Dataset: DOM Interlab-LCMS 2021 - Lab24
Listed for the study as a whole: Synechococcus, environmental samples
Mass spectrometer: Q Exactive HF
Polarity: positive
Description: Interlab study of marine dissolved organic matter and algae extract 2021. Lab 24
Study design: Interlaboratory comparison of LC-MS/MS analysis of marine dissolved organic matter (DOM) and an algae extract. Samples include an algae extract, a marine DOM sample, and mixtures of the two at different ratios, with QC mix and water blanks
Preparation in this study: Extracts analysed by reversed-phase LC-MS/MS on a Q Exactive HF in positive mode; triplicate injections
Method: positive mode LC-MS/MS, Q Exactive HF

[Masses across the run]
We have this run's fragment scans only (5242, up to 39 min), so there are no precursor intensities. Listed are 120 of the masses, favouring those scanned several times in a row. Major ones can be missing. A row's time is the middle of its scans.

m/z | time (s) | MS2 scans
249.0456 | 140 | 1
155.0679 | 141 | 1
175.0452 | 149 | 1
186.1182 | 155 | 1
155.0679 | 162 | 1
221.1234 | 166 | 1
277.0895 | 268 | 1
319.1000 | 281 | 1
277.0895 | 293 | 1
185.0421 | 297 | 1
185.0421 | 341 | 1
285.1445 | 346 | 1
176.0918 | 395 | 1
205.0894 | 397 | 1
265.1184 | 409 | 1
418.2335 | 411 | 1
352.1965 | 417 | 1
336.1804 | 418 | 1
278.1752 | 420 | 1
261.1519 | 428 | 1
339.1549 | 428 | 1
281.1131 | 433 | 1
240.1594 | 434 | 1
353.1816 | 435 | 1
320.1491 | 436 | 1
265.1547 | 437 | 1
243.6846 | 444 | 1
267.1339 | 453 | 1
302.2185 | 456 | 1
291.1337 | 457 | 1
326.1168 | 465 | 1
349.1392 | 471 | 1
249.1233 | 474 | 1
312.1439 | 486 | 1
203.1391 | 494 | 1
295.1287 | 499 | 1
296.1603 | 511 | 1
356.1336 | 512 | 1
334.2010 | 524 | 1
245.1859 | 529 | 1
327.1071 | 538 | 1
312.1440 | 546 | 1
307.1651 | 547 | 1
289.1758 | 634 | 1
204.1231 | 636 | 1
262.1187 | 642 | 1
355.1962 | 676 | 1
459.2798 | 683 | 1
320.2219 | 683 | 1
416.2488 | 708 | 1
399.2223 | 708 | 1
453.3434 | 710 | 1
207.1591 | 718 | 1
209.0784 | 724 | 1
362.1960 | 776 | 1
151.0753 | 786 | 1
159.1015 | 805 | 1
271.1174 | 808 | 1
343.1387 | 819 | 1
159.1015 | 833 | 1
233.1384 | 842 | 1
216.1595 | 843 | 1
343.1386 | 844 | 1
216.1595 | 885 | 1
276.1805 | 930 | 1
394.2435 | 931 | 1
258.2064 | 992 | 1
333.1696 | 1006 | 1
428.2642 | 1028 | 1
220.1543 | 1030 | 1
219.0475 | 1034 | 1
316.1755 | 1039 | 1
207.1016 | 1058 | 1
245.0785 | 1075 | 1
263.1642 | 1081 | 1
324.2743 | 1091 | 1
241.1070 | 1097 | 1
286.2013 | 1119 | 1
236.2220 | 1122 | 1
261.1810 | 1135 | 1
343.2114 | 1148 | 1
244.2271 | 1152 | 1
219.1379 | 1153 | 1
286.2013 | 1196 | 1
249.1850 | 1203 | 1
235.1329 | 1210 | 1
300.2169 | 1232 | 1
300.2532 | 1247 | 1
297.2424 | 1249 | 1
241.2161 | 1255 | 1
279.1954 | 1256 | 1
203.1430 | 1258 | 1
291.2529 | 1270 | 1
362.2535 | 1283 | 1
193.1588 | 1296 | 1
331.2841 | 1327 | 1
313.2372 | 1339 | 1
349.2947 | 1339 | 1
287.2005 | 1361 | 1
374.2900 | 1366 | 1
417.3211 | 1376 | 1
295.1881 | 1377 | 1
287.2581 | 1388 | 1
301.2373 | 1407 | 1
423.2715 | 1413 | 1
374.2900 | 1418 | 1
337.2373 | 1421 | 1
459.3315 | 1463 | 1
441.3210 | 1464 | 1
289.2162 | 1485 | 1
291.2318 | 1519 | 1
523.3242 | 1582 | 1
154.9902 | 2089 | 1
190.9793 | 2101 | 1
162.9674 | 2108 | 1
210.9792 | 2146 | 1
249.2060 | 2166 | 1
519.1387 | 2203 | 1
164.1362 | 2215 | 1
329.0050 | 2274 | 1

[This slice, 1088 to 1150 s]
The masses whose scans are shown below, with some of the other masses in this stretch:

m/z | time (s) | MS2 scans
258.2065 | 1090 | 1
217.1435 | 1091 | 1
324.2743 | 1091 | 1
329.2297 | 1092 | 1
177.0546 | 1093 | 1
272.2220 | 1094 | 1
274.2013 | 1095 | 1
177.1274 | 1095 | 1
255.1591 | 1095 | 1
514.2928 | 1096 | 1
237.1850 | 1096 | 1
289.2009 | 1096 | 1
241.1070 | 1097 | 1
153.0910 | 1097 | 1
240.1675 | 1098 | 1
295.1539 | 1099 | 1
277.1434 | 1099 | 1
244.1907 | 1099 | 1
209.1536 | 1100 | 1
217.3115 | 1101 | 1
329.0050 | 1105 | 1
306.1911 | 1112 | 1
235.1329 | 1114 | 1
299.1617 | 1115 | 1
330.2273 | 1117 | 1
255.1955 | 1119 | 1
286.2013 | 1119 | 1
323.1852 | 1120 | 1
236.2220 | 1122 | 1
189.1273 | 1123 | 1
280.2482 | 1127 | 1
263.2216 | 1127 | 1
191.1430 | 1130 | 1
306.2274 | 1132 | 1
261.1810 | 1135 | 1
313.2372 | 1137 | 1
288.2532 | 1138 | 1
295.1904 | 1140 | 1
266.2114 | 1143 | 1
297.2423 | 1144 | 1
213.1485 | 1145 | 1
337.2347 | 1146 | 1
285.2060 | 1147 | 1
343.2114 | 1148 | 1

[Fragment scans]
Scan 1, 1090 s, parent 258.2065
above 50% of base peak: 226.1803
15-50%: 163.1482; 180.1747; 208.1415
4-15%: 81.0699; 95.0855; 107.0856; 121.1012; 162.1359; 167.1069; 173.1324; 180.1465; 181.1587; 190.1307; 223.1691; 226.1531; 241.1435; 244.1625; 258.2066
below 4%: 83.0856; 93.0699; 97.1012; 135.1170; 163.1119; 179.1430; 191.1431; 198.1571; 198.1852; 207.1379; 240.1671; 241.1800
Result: Ion C14H28NO3+, likely [M+H]+ of C14H27NO3; structure open.
Assigned peaks:
- 81.0699 C6H9+
- 95.0855 C7H11+
- 107.0856 C8H11+
- 121.1012 C9H13+
- 163.1482 C12H19+
- 173.1324 C13H17+
- 180.1747 C12H22N+
- 181.1587 C12H21O+
- 223.1691 C14H23O2+
- 226.1803 C13H24NO2+
- 258.2066 C14H28NO3+ precursor

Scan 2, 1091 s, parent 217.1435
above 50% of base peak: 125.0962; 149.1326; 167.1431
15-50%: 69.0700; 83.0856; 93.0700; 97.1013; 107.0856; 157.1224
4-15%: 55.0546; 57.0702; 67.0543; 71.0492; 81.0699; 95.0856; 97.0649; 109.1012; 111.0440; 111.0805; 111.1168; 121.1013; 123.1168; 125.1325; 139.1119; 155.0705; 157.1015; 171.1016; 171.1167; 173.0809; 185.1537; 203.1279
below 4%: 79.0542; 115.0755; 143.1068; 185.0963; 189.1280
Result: Ion C11H21O4+, likely [M+H]+ of C11H20O4; structure open.
Assigned peaks:
- 55.0546 C4H7+
- 57.0702 C4H9+
- 67.0543 C5H7+
- 69.0700 C5H9+
- 71.0492 C4H7O+
- 81.0699 C6H9+
- 83.0856 C6H11+
- 93.0700 C7H9+
- 95.0856 C7H11+
- 97.0649 C6H9O+
- 97.1013 C7H13+
- 107.0856 C8H11+
- 109.1012 C8H13+
- 111.0440 C6H7O2+
- 111.0805 C7H11O+
- 111.1168 C8H15+
- 121.1013 C9H13+
- 123.1168 C9H15+
- 125.0962 C8H13O+
- 125.1325 C9H17+
- 139.1119 C9H15O+
- 155.0705 C8H11O3+
- 157.1224 C9H17O2+
- 171.1016 C9H15O3+
- 173.0809 C8H13O4+
- 203.1279 C10H19O4+

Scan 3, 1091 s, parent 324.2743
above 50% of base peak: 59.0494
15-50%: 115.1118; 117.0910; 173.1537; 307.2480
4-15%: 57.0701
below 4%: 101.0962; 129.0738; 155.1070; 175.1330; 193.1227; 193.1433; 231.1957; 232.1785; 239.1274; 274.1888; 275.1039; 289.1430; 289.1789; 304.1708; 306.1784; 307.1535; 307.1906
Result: Ion C16H38NO5+, likely [M+NH4]+ of C16H34O5; structure open. Likely class: Organooxygen compounds.
Assigned peaks:
- 57.0701 C4H9+
- 59.0494 C3H7O+
- 115.1118 C7H15O+
- 117.0910 C6H13O2+
- 173.1537 C10H21O2+
- 307.2480 C16H35O5+

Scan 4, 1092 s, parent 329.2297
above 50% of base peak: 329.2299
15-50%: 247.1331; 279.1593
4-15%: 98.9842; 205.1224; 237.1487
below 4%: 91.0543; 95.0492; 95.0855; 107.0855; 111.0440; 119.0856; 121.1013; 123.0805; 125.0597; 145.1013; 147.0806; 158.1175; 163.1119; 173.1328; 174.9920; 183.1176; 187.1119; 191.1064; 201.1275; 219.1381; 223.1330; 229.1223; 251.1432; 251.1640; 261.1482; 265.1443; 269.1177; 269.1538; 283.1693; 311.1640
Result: Appears at about the same time as scan 3, and the two masses fit one molecule, C16H34O5, as [M+NH4]+ there and [M+Na]+ here. The ion is then C16H34NaO5+.

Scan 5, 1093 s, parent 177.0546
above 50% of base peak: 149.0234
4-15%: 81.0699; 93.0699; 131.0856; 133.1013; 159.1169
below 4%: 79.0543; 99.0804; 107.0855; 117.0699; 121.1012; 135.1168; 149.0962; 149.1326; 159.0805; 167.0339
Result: [M+H-H2O]+ of C10H10O4; probably Monoethyl phthalate, CCOC(=O)c1ccccc1C(=O)O or a near isomer.
Assigned peaks:
- 93.0699 C7H9+
- 149.0234 C8H5O3+
Chance of each structure for C10H10O4 [M+H-H2O]+:
- Monoethyl phthalate, CCOC(=O)c1ccccc1C(=O)O 0.38
- none of these 0.62

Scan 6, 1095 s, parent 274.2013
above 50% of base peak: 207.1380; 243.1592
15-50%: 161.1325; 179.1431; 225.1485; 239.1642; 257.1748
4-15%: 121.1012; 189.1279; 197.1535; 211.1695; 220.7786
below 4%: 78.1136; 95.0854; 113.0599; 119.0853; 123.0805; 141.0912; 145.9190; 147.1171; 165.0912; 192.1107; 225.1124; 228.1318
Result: The ion is C14H28NO4+.
Assigned peaks:
- 121.1012 C9H13+
- 161.1325 C12H17+
- 179.1431 C12H19O+
- 189.1279 C13H17O+
- 197.1535 C12H21O2+
- 207.1380 C13H19O2+
- 211.1695 C13H23O2+
- 225.1485 C13H21O3+
- 239.1642 C14H23O3+
- 243.1592 C13H23O4+
- 257.1748 C14H25O4+

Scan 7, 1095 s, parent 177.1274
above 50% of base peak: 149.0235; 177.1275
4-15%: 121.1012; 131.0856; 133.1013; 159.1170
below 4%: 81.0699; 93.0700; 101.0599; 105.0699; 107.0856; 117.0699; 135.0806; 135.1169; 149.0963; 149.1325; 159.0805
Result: The ion is C12H17O+. Some main peaks are unassigned, so the spectrum may be mixed.

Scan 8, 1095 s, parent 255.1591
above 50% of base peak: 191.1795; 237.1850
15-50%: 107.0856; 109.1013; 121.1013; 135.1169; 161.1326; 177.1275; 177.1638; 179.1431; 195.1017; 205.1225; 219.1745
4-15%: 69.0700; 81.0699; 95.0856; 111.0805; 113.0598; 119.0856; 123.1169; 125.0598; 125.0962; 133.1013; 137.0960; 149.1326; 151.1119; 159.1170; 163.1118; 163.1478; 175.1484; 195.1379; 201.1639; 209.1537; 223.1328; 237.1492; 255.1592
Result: Ion C14H23O4+, likely [M+H]+ of C14H22O4; structure open.
Assigned peaks:
- 69.0700 C5H9+
- 81.0699 C6H9+
- 95.0856 C7H11+
- 107.0856 C8H11+
- 109.1013 C8H13+
- 111.0805 C7H11O+
- 113.0598 C6H9O2+
- 119.0856 C9H11+
- 121.1013 C9H13+
- 123.1169 C9H15+
- 125.0598 C7H9O2+
- 125.0962 C8H13O+
- 133.1013 C10H13+
- 135.1169 C10H15+
- 137.0960 C9H13O+
- 149.1326 C11H17+
- 151.1119 C10H15O+
- 159.1170 C12H15+
- 161.1326 C12H17+
- 163.1118 C11H15O+
- 163.1478 C12H19+
- 175.1484 C13H19+
- 177.1275 C12H17O+
- 177.1638 C13H21+
- 179.1431 C12H19O+
- 195.1017 C11H15O3+
- 195.1379 C12H19O2+
- 205.1225 C13H17O2+
- 209.1537 C13H21O2+
- 223.1328 C13H19O3+
- 237.1492 C14H21O3+
- 255.1592 C14H23O4+ precursor

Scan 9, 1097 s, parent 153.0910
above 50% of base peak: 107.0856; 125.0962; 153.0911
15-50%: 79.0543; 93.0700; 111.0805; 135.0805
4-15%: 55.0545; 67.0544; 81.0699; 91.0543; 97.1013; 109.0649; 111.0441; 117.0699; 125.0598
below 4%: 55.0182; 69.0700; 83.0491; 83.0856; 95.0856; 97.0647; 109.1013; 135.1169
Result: The ion is C9H13O2+.
Assigned peaks:
- 55.0545 C4H7+
- 67.0544 C5H7+
- 79.0543 C6H7+
- 81.0699 C6H9+
- 91.0543 C7H7+
- 93.0700 C7H9+
- 97.1013 C7H13+
- 107.0856 C8H11+
- 109.0649 C7H9O+
- 111.0441 C6H7O2+
- 111.0805 C7H11O+
- 117.0699 C9H9+
- 125.0598 C7H9O2+
- 125.0962 C8H13O+
- 135.0805 C9H11O+
- 153.0911 C9H13O2+ precursor

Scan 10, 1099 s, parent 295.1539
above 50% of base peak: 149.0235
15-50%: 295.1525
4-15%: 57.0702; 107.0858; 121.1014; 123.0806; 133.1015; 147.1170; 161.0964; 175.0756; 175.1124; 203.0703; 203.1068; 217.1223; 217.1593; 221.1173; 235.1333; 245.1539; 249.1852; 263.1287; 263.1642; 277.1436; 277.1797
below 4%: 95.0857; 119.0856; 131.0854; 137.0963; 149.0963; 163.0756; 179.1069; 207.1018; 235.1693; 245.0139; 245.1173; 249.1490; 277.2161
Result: Ion C16H23O5+, likely [M+H]+ of C16H22O5; structure open. Likely class: Benzene and substituted derivatives.
Assigned peaks:
- 57.0702 C4H9+
- 107.0858 C8H11+
- 121.1014 C9H13+
- 123.0806 C8H11O+
- 133.1015 C10H13+
- 147.1170 C11H15+
- 149.0235 C8H5O3+
- 161.0964 C11H13O+
- 175.0756 C11H11O2+
- 175.1124 C12H15O+
- 203.1068 C13H15O2+
- 217.1223 C14H17O2+
- 217.1593 C15H21O+
- 221.1173 C13H17O3+
- 235.1333 C14H19O3+
- 263.1287 C15H19O4+
- 277.1436 C16H21O4+
- 295.1525 C16H23O5+ precursor

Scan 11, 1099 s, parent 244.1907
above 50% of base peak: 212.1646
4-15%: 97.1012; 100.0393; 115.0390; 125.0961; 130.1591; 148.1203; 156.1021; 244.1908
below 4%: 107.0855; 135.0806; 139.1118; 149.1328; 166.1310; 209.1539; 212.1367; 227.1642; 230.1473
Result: Ion C13H26NO3+, likely [M+H]+ of C13H25NO3; structure open.
Assigned peaks:
- 97.1012 C7H13+
- 100.0393 C4H6NO2+
- 115.0390 C5H7O3+
- 125.0961 C8H13O+
- 130.1591 C8H20N+
- 156.1021 C8H14NO2+
- 212.1646 C12H22NO2+
- 244.1908 C13H26NO3+ precursor
Chance of each structure for C13H25NO3 [M+H]+:
- methyl 4-[bis(2-methylpropyl)amino]-4-oxobutanoate, COC(=O)CCC(=O)N(CC(C)C)CC(C)C 0.24
- CCCCN(CCCC)C(=O)CCC(=O)OC (in silico) 0.15
- none of these 0.61

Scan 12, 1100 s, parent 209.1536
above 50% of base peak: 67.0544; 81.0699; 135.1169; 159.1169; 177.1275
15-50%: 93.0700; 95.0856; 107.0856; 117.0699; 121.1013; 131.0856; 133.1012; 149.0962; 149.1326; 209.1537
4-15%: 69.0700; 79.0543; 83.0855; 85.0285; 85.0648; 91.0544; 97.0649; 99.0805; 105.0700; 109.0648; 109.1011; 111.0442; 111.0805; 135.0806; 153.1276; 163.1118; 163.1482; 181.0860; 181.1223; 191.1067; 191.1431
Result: The ion is C13H21O2+.
Assigned peaks:
- 67.0544 C5H7+
- 69.0700 C5H9+
- 79.0543 C6H7+
- 81.0699 C6H9+
- 83.0855 C6H11+
- 85.0285 C4H5O2+
- 85.0648 C5H9O+
- 91.0544 C7H7+
- 93.0700 C7H9+
- 95.0856 C7H11+
- 97.0649 C6H9O+
- 99.0805 C6H11O+
- 105.0700 C8H9+
- 107.0856 C8H11+
- 109.0648 C7H9O+
- 109.1011 C8H13+
- 111.0442 C6H7O2+
- 111.0805 C7H11O+
- 121.1013 C9H13+
- 131.0856 C10H11+
- 133.1012 C10H13+
- 135.0806 C9H11O+
- 135.1169 C10H15+
- 149.0962 C10H13O+
- 149.1326 C11H17+
- 153.1276 C10H17O+
- 159.1169 C12H15+
- 163.1118 C11H15O+
- 163.1482 C12H19+
- 177.1275 C12H17O+
- 181.1223 C11H17O2+
- 191.1431 C13H19O+
- 209.1537 C13H21O2+ precursor

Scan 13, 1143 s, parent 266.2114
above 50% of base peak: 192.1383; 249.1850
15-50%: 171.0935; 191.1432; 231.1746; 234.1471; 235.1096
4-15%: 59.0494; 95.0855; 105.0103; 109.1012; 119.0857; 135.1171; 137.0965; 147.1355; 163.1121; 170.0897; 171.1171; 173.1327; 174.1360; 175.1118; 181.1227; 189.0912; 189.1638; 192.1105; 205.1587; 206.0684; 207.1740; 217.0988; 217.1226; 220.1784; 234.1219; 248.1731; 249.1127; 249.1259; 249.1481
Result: The ion is C16H28NO2+.
Assigned peaks:
- 59.0494 C3H7O+
- 95.0855 C7H11+
- 109.1012 C8H13+
- 119.0857 C9H11+
- 135.1171 C10H15+
- 137.0965 C9H13O+
- 163.1121 C11H15O+
- 171.1171 C13H15+
- 173.1327 C13H17+
- 181.1227 C11H17O2+
- 189.1638 C14H21+
- 191.1432 C13H19O+
- 192.1383 C12H18NO+
- 205.1587 C14H21O+
- 207.1740 C14H23O+
- 231.1746 C16H23O+
- 249.1850 C16H25O2+

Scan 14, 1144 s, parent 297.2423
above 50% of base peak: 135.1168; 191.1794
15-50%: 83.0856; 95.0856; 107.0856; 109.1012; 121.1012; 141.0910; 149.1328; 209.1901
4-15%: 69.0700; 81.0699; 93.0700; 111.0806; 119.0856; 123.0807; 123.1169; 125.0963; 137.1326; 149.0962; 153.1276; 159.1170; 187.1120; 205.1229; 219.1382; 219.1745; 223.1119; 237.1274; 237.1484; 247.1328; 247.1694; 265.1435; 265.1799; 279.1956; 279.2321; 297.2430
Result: The ion is C18H33O3+.
Assigned peaks:
- 69.0700 C5H9+
- 81.0699 C6H9+
- 83.0856 C6H11+
- 93.0700 C7H9+
- 95.0856 C7H11+
- 107.0856 C8H11+
- 109.1012 C8H13+
- 111.0806 C7H11O+
- 119.0856 C9H11+
- 121.1012 C9H13+
- 123.0807 C8H11O+
- 123.1169 C9H15+
- 125.0963 C8H13O+
- 135.1168 C10H15+
- 137.1326 C10H17+
- 141.0910 C8H13O2+
- 149.0962 C10H13O+
- 149.1328 C11H17+
- 153.1276 C10H17O+
- 159.1170 C12H15+
- 191.1794 C14H23+
- 209.1901 C14H25O+
- 219.1745 C15H23O+
- 279.2321 C18H31O2+
- 297.2430 C18H33O3+ precursor

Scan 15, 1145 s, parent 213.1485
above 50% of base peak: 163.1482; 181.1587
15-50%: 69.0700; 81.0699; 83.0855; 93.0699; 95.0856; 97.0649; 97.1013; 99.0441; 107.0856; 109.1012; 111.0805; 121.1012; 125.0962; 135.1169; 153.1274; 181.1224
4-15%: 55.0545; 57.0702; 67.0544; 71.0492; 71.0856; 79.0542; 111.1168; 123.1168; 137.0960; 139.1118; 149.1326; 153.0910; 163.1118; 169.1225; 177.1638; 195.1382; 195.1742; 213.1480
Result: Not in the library, but it fragments like 5-Dodecanolide (CCCCCCCC1CCCC(=O)O1) offset by +13.9793 = +O -H2. That gives C12H20O3 ([M+H]+). Reads as CH2 oxidized to a carbonyl. Treat the relationship as a lead only.
Assigned peaks:
- 55.0545 C4H7+
- 57.0702 C4H9+
- 67.0544 C5H7+
- 69.0700 C5H9+
- 71.0492 C4H7O+
- 71.0856 C5H11+
- 79.0542 C6H7+
- 81.0699 C6H9+
- 83.0855 C6H11+
- 93.0699 C7H9+
- 95.0856 C7H11+
- 97.0649 C6H9O+
- 97.1013 C7H13+
- 99.0441 C5H7O2+
- 107.0856 C8H11+
- 109.1012 C8H13+
- 111.0805 C7H11O+
- 111.1168 C8H15+
- 121.1012 C9H13+
- 123.1168 C9H15+
- 125.0962 C8H13O+
- 135.1169 C10H15+
- 137.0960 C9H13O+
- 139.1118 C9H15O+
- 153.0910 C9H13O2+
- 153.1274 C10H17O+
- 163.1118 C11H15O+
- 181.1224 C11H17O2+
- 195.1382 C12H19O2+
- 213.1480 C12H21O3+ precursor

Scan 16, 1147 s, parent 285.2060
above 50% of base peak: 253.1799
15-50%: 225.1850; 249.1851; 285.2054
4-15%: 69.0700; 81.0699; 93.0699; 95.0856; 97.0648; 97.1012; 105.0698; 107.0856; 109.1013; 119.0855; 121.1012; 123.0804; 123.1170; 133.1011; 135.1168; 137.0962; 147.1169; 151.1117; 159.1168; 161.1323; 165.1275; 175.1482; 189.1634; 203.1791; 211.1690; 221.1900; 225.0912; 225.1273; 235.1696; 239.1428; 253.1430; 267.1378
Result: Ion C16H29O4+, likely [M+H]+ of C16H28O4; structure open.
Assigned peaks:
- 69.0700 C5H9+
- 81.0699 C6H9+
- 93.0699 C7H9+
- 95.0856 C7H11+
- 97.0648 C6H9O+
- 97.1012 C7H13+
- 105.0698 C8H9+
- 107.0856 C8H11+
- 109.1013 C8H13+
- 119.0855 C9H11+
- 121.1012 C9H13+
- 123.0804 C8H11O+
- 123.1170 C9H15+
- 133.1011 C10H13+
- 135.1168 C10H15+
- 137.0962 C9H13O+
- 147.1169 C11H15+
- 151.1117 C10H15O+
- 165.1275 C11H17O+
- 175.1482 C13H19+
- 189.1634 C14H21+
- 203.1791 C15H23+
- 211.1690 C13H23O2+
- 221.1900 C15H25O+
- 225.1850 C14H25O2+
- 235.1696 C15H23O2+
- 249.1851 C16H25O2+
- 253.1799 C15H25O3+
- 285.2054 C16H29O4+ precursor

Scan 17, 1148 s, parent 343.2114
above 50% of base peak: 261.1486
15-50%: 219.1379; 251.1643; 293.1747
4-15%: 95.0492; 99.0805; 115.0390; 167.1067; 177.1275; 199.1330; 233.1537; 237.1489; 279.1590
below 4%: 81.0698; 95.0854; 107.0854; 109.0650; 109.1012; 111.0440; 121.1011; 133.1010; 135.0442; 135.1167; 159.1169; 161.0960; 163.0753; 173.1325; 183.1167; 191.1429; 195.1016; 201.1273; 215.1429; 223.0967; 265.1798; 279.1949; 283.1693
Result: The ion is C18H31O6+.
Assigned peaks:
- 95.0492 C6H7O+
- 99.0805 C6H11O+
- 115.0390 C5H7O3+
- 167.1067 C10H15O2+
- 177.1275 C12H17O+
- 199.1330 C11H19O3+
- 233.1537 C15H21O2+
- 237.1489 C14H21O3+
- 251.1643 C15H23O3+
- 261.1486 C16H21O3+
- 279.1590 C16H23O4+
- 293.1747 C17H25O4+

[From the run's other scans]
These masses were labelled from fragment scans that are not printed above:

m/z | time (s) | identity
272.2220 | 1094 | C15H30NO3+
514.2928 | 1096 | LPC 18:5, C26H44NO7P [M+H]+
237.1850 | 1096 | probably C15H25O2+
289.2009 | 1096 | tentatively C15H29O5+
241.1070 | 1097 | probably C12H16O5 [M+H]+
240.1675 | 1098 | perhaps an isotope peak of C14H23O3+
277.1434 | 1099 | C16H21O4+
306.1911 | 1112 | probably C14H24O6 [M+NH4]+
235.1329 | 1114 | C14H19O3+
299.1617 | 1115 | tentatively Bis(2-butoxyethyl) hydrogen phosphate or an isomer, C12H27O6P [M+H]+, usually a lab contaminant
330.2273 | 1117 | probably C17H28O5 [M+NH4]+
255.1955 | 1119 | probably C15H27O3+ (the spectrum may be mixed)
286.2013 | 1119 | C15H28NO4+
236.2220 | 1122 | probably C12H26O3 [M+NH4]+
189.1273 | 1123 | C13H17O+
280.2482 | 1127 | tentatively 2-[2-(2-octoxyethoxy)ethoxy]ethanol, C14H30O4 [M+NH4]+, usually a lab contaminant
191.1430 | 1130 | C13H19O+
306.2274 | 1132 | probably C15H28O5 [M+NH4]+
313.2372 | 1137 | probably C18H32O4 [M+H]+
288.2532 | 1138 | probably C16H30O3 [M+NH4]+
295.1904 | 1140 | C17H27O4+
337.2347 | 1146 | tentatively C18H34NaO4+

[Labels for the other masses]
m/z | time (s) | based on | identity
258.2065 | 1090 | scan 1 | probably C14H27NO3 [M+H]+
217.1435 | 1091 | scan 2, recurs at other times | probably C11H20O4 [M+H]+ (perhaps background, or a peak's tail)
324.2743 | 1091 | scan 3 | probably C16H34O5 [M+NH4]+
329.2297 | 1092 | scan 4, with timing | probably [M+Na]+ of the molecule that gives 324.2743 (C16H34O5)
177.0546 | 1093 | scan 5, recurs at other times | likely Monoethyl phthalate or an isomer, C10H10O4 [M+H-H2O]+, usually a lab contaminant (perhaps background, or a peak's tail)
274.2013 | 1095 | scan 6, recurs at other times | C14H28NO4+ (perhaps background, or a peak's tail)
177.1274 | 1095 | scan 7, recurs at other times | probably C12H17O+ (the spectrum may be mixed) (perhaps background, or a peak's tail)
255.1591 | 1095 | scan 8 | probably C14H22O4 [M+H]+
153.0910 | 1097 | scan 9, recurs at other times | C9H13O2+ (perhaps background, or a peak's tail)
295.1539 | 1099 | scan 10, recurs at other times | probably C16H22O5 [M+H]+ (perhaps background, or a peak's tail)
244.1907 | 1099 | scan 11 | probably C13H25NO3 [M+H]+
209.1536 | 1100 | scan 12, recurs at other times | C13H21O2+ (perhaps background, or a peak's tail)
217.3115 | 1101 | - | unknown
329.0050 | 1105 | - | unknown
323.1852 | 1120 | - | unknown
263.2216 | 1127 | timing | probably [M+H]+ of the molecule that gives 280.2482 (tentatively 2-[2-(2-octoxyethoxy)ethoxy]ethanol), usually a lab contaminant
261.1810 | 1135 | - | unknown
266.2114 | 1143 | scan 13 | C16H28NO2+
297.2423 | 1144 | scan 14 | C18H33O3+
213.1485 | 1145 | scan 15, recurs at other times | probably C12H20O3 [M+H]+ (perhaps background, or a peak's tail)
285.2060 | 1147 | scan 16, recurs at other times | probably C16H28O4 [M+H]+ (perhaps background, or a peak's tail)
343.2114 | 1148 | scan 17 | C18H31O6+

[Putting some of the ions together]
- At 1091 s, 2 masses probably come from one molecule, C16H34O5: 324.2743 [M+NH4]+ and 329.2297 [M+Na]+.
- At 1127 s, 2 masses probably come from one molecule, tentatively 2-[2-(2-octoxyethoxy)ethoxy]ethanol (C14H30O4), usually a lab contaminant: 280.2482 [M+NH4]+ and 263.2216 [M+H]+.